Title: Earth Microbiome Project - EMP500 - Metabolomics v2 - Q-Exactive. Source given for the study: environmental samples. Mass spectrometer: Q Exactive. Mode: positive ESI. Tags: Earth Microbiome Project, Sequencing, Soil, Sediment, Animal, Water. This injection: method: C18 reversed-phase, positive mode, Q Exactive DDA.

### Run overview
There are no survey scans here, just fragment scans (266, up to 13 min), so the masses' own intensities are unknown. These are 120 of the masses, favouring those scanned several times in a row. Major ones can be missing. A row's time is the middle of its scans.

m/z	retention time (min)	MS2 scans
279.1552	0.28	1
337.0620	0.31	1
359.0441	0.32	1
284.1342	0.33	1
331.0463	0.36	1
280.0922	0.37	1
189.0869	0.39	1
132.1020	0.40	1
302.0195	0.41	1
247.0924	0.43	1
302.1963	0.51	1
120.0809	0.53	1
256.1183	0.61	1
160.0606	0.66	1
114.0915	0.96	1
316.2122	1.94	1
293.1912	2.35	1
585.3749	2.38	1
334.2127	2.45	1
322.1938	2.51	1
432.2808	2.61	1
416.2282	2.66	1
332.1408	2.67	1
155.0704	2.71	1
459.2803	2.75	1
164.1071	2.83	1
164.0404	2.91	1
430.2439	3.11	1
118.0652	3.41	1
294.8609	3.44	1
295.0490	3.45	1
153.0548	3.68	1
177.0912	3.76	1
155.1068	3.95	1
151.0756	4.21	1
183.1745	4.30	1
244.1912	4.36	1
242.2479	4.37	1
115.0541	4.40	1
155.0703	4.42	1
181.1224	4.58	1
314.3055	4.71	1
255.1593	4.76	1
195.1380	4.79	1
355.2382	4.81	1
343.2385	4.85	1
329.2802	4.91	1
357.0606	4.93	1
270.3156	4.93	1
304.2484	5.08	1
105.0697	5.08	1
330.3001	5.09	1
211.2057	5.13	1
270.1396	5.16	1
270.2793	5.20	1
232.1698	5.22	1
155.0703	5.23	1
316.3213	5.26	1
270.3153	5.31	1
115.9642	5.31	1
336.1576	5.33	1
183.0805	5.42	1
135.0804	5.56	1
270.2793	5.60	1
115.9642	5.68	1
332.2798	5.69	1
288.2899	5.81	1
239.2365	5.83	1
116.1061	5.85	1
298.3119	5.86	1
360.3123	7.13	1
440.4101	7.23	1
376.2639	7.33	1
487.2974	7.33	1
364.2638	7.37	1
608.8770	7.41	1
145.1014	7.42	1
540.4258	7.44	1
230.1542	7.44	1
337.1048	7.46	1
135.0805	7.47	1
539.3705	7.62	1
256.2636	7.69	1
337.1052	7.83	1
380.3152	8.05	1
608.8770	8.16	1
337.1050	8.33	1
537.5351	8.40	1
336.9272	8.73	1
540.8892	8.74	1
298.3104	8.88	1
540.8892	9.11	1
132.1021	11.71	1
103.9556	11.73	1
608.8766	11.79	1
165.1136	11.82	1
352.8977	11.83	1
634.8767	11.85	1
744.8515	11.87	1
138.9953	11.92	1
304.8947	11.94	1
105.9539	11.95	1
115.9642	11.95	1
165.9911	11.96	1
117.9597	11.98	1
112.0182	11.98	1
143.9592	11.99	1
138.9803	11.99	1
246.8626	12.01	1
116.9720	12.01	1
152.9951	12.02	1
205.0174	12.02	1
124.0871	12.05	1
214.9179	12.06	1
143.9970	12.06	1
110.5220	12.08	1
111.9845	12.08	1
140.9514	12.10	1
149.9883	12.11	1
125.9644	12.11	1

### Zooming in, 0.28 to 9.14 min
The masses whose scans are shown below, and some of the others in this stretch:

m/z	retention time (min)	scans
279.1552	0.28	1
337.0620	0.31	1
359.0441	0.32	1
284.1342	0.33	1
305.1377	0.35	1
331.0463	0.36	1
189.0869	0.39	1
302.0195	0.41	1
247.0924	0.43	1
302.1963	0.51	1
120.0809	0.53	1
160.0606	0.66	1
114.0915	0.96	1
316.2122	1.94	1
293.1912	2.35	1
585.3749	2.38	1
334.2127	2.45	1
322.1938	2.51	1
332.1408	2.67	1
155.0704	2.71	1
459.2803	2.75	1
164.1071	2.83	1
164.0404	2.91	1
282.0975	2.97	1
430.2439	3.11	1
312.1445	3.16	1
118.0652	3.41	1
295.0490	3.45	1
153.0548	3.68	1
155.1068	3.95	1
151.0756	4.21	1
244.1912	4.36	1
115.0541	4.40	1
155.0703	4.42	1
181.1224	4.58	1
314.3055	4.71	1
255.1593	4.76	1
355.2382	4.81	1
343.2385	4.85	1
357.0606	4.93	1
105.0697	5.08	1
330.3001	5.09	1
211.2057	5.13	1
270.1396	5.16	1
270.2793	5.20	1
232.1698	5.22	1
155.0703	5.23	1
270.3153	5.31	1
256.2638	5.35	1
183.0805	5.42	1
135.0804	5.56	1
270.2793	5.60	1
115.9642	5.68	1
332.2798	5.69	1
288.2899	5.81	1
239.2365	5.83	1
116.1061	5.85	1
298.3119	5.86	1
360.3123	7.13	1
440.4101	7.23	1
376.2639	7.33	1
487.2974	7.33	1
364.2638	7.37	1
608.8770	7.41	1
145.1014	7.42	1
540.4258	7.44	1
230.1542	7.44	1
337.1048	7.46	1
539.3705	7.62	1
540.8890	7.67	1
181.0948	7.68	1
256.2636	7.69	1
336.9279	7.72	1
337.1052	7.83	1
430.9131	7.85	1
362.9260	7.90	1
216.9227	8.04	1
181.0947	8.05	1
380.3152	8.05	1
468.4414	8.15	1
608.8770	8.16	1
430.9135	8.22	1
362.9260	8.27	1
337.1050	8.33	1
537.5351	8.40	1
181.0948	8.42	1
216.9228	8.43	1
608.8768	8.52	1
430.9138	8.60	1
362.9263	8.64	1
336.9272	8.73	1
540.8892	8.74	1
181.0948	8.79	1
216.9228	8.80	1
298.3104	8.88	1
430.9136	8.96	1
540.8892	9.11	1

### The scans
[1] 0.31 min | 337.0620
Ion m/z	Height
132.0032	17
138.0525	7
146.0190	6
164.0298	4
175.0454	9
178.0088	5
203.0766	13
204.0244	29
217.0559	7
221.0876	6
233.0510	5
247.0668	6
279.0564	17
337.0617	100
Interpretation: Tentative formulas, best first: C16H14N2NaO3S+ 0.09. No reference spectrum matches.

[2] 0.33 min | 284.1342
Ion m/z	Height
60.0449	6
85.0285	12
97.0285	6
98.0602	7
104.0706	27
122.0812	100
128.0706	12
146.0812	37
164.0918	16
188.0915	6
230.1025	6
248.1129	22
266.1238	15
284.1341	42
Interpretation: Likely O=CC(NCC(O)C(O)CO)C(O)C(O)C(O)CO or a close isomer (C10H21NO8, [M+H]+). Likely class: Organooxygen compounds.
Peak assignments: 60.0449 C2H6NO+; 85.0285 C4H5O2+; 97.0285 C5H5O2+; 98.0602 C5H8NO+; 104.0706 C4H10NO2+; 122.0812 C4H12NO3+; 128.0706 C6H10NO2+; 146.0812 C6H12NO3+; 164.0918 C6H14NO4+; 188.0915 C8H14NO4+; 230.1025 C10H16NO5+ (loss of 3 H2O); 248.1129 C10H18NO6+ (loss of 2 H2O); 266.1238 C10H20NO7+ (loss of H2O); 284.1341 C10H22NO8+ precursor
Structure candidates for C10H21NO8 [M+H]+, most likely first: O=CC(NCC(O)C(O)CO)C(O)C(O)C(O)CO 0.13; O=C(CNC(CO)(CO)CO)C(O)C(O)C(O)CO (in silico) 0.06; something else 0.81

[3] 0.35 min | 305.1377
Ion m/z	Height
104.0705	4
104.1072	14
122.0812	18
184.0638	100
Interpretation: Fragments with one fitting formula: 122.0812 C4H12NO3+, 104.1072 C5H14NO+. Formula: undetermined. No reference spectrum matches.

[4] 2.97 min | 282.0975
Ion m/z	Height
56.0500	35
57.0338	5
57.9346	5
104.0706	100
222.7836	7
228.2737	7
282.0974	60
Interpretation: Fragments with one fitting formula: 104.0706 C4H10NO2+, 57.0338 C3H5O+. Formula: undetermined. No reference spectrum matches.

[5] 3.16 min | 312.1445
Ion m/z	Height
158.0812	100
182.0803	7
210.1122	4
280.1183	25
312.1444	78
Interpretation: Mass differences fit CH4O to 280.1183. Tentative formulas, best first: C15H22NO6+ 0.72. Under C15H22NO6+: fragment formulas: 280.1183 C14H18NO5+, 182.0803 C9H12NO3+, 158.0812 C7H12NO3+. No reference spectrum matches.

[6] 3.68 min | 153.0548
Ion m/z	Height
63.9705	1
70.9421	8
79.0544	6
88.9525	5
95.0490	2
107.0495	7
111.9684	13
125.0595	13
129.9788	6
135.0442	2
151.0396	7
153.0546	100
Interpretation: Likely formula C8H8O3 ([M+H]+, ion C8H9O3+).

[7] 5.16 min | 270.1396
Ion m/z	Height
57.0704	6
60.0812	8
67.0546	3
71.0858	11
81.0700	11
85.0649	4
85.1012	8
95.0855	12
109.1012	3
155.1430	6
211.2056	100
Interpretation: Fragments with one fitting formula: 60.0812 C3H10N+, 57.0704 C4H9+. Formula: undetermined. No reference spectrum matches.

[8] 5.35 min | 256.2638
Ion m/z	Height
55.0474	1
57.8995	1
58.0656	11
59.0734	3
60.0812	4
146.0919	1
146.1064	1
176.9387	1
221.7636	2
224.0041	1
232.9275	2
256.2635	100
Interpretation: Tentative composition C16H34NO+.
Peak assignments: 58.0656 C3H8N+; 60.0812 C3H10N+; 256.2635 C16H34NO+ precursor

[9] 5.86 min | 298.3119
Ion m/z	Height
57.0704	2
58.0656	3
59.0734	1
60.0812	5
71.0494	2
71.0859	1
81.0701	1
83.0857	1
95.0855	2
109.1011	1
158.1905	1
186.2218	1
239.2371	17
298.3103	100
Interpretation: Likely formula C19H40NO ([M]+, ion C19H40NO+).
Peak assignments: 57.0704 C4H9+; 58.0656 C3H8N+; 60.0812 C3H10N+; 71.0494 C4H7O+; 71.0859 C5H11+; 81.0701 C6H9+; 83.0857 C6H11+; 95.0855 C7H11+; 109.1011 C8H13+; 158.1905 C10H24N+; 186.2218 C12H28N+; 239.2371 C16H31O+ (loss of C3H9N); 298.3103 C19H40NO+ precursor
Structure candidates for C19H40NO [M]+, most likely first: CCCCCCCCCCCCC(=O)CCC[N+](C)(C)C (in silico) 0.15; trimethyl(5-oxohexadecyl)azanium, CCCCCCCCCCCC(=O)CCCC[N+](C)(C)C 0.05; something else 0.80

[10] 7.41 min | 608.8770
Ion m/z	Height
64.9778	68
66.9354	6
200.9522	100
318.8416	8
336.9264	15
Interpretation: Reads as inorganic or metal-containing ion.

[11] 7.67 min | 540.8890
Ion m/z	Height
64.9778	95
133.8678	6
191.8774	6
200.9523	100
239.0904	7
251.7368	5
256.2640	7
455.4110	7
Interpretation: Reads as inorganic or metal-containing ion.

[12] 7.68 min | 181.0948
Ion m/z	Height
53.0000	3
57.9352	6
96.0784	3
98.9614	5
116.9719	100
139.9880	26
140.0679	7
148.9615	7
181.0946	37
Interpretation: Tentative composition C7H14N2NaO2+. Some main peaks are unassigned, so the spectrum may be mixed.

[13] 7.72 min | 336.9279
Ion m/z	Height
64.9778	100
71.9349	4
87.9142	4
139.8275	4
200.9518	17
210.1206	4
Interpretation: Reads as inorganic or metal-containing ion.

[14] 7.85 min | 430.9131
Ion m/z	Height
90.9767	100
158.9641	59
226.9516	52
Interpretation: Reads as salt cluster ion.

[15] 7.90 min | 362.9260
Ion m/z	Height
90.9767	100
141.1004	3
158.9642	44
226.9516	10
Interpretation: Reads as salt cluster ion.

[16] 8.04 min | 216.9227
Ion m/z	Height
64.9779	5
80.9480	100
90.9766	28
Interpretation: Probably not a sample metabolite as such: salt cluster ion, C2H2O4ClNa4+. This scan alone may not settle the call.

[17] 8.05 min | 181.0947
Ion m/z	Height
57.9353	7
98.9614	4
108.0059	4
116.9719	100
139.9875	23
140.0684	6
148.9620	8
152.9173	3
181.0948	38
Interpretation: Tentative composition C7H14N2NaO2+. Some main peaks are unassigned, so the spectrum may be mixed.

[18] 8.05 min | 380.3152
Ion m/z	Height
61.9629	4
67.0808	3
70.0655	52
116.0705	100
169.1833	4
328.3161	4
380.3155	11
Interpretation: Tentative composition C23H42NO3+.
Peak assignments: 70.0655 C4H8N+; 116.0705 C5H10NO2+; 380.3155 C23H42NO3+ precursor

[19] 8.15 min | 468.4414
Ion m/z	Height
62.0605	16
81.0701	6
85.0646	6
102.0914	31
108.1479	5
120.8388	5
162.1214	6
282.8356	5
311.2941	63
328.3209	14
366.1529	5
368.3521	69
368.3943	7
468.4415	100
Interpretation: Likely CCCCCCCCCCCCCCCCCC(=O)OCCN1C(C)(C)CC(O)CC1(C)C or a close isomer (C29H57NO3, [M+H]+). Likely class: Fatty Acyls.
Peak assignments: 62.0605 C2H8NO+; 81.0701 C6H9+; 85.0646 C5H9O+; 102.0914 C5H12NO+; 311.2941 C20H39O2+; 328.3209 C20H42NO2+; 368.3521 C23H46NO2+; 468.4415 C29H58NO3+ precursor

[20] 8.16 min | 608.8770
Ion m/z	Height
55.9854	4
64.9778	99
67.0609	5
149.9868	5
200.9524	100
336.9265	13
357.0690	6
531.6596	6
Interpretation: Reads as inorganic or metal-containing ion.

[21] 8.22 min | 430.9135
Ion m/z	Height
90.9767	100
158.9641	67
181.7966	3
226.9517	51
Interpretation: Reads as salt cluster ion.

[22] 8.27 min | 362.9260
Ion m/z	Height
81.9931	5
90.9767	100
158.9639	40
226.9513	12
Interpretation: Reads as salt cluster ion.

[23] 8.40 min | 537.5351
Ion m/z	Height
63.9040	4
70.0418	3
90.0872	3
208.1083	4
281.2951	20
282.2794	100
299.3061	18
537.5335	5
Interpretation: Likely N-[2-(hexadecanoylamino)ethyl]hexadecanamide, CCCCCCCCCCCCCCCC(=O)NCCNC(=O)CCCCCCCCCCCCCCC or a close isomer (C34H68N2O2, [M+H]+).
Peak assignments: 281.2951 C18H37N2+; 282.2794 C18H36NO+; 299.3061 C18H39N2O+; 537.5335 C34H69N2O2+ precursor

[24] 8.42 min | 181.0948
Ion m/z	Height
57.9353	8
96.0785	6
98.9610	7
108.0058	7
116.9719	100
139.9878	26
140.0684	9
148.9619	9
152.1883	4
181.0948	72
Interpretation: Tentative composition C7H14N2NaO2+. Some main peaks are unassigned, so the spectrum may be mixed.

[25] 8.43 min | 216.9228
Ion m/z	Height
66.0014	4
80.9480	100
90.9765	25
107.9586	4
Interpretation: Reads as inorganic or metal-containing ion.

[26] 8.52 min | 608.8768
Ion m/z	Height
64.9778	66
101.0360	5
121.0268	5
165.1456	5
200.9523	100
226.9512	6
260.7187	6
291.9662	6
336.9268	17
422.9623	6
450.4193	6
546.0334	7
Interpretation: Reads as inorganic or metal-containing ion.

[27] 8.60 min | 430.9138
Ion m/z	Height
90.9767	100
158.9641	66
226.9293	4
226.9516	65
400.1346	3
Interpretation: Reads as salt cluster ion.

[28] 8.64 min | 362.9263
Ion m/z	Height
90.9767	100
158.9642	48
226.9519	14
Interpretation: Reads as salt cluster ion.

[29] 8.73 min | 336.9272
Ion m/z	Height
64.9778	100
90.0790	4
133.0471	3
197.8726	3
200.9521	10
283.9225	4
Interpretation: Reads as inorganic or metal-containing ion.

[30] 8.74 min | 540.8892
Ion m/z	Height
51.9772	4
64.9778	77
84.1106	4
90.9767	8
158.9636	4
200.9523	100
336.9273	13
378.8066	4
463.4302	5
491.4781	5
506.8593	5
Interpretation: Reads as inorganic or metal-containing ion.

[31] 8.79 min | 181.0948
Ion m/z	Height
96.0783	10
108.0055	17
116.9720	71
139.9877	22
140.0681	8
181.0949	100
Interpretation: Tentative composition C7H14N2NaO2+.

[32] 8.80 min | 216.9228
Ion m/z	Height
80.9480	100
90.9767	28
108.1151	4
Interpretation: Probably not a sample metabolite as such: salt cluster ion, C2H2O4ClNa4+. This scan alone may not settle the call.

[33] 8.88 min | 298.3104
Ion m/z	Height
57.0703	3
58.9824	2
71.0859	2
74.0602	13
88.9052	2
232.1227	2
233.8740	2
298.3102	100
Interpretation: Likely formula C19H39NO ([M+H]+, ion C19H40NO+).
Peak assignments: 57.0703 C4H9+; 71.0859 C5H11+; 74.0602 C3H8NO+; 298.3102 C19H40NO+ precursor

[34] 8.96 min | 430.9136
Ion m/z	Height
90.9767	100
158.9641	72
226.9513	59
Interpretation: Reads as salt cluster ion.

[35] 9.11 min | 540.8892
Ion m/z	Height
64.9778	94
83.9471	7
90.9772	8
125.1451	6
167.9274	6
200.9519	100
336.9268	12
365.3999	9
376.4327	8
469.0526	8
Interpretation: Reads as inorganic or metal-containing ion.

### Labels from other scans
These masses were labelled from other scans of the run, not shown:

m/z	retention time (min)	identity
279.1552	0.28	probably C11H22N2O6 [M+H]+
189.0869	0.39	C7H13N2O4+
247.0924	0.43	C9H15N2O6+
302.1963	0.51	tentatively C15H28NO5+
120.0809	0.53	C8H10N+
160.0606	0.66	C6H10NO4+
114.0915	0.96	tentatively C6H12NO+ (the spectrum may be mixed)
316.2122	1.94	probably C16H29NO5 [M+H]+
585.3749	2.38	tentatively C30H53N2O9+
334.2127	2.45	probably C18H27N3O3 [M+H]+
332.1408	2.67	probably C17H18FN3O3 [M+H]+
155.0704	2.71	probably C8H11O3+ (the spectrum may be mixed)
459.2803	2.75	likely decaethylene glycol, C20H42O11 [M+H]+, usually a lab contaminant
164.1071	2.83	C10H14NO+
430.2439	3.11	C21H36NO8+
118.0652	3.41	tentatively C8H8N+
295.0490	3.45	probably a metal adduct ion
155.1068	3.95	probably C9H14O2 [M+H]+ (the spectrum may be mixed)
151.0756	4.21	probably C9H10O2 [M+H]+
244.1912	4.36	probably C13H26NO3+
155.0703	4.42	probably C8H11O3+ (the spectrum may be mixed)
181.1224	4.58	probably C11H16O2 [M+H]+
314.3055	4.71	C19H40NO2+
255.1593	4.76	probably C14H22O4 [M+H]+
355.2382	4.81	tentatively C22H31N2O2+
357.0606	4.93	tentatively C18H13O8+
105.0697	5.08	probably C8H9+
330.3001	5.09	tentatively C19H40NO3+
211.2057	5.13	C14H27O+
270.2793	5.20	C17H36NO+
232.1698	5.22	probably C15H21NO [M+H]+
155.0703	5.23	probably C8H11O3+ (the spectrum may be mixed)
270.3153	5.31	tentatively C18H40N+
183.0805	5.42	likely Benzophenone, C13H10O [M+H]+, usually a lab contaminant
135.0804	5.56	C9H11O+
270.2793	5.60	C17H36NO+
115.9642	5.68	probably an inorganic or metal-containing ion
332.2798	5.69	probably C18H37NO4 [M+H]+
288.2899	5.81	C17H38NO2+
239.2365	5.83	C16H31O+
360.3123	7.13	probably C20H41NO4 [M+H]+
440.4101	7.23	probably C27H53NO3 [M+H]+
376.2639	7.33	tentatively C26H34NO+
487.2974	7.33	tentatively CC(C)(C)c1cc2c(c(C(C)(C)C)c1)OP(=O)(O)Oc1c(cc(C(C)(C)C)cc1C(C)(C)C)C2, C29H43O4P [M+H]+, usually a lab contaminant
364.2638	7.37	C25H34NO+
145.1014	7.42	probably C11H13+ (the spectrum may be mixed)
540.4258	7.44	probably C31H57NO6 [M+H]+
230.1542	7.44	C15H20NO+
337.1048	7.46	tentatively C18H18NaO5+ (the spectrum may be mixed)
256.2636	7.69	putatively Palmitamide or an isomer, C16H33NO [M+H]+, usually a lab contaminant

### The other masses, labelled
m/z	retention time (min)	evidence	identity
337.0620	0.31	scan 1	unknown
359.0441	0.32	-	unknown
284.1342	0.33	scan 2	likely O=CC(NCC(O)C(O)CO)C(O)C(O)C(O)CO or an isomer, C10H21NO8 [M+H]+
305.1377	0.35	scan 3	unknown
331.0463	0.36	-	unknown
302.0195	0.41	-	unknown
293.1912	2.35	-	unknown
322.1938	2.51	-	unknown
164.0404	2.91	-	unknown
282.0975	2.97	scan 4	unknown
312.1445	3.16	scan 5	unknown
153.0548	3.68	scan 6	probably C8H8O3 [M+H]+
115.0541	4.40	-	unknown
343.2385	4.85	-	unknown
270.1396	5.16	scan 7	unknown
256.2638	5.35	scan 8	tentatively C16H34NO+
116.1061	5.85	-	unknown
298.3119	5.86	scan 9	probably C19H40NO [M]+
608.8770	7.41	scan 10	probably an inorganic or metal-containing ion
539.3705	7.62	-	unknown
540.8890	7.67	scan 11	probably an inorganic or metal-containing ion
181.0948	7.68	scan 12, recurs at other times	tentatively C7H14N2NaO2+ (the spectrum may be mixed) (perhaps background, or a peak's tail)
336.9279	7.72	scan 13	probably an inorganic or metal-containing ion
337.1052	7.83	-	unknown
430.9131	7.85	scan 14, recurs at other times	probably a salt cluster ion (perhaps background, or a peak's tail)
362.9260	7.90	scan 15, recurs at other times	probably a salt cluster ion (perhaps background, or a peak's tail)
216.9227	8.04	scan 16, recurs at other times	probably a salt cluster ion (perhaps background, or a peak's tail)
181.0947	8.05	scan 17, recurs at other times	tentatively C7H14N2NaO2+ (the spectrum may be mixed) (perhaps background, or a peak's tail)
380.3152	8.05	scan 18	tentatively C23H42NO3+
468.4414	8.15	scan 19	likely CCCCCCCCCCCCCCCCCC(=O)OCCN1C(C)(C)CC(O)CC1(C)C or an isomer, C29H57NO3 [M+H]+, usually a lab contaminant
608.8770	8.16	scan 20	probably an inorganic or metal-containing ion
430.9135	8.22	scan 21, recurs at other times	probably a salt cluster ion (perhaps background, or a peak's tail)
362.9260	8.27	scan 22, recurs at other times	probably a salt cluster ion (perhaps background, or a peak's tail)
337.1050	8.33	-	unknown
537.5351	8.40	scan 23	likely N-[2-(hexadecanoylamino)ethyl]hexadecanamide or an isomer, C34H68N2O2 [M+H]+, usually a lab contaminant
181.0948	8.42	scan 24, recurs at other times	tentatively C7H14N2NaO2+ (the spectrum may be mixed) (perhaps background, or a peak's tail)
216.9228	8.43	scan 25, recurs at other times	probably an inorganic or metal-containing ion (perhaps background, or a peak's tail)
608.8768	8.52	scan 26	probably an inorganic or metal-containing ion
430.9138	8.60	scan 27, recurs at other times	probably a salt cluster ion (perhaps background, or a peak's tail)
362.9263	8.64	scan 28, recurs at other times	probably a salt cluster ion (perhaps background, or a peak's tail)
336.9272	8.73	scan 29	probably an inorganic or metal-containing ion
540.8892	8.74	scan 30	probably an inorganic or metal-containing ion
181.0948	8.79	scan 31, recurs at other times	tentatively C7H14N2NaO2+ (perhaps background, or a peak's tail)
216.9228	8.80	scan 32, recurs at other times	probably a salt cluster ion (perhaps background, or a peak's tail)
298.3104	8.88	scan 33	probably C19H39NO [M+H]+
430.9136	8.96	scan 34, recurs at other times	probably a salt cluster ion (perhaps background, or a peak's tail)
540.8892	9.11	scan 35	probably an inorganic or metal-containing ion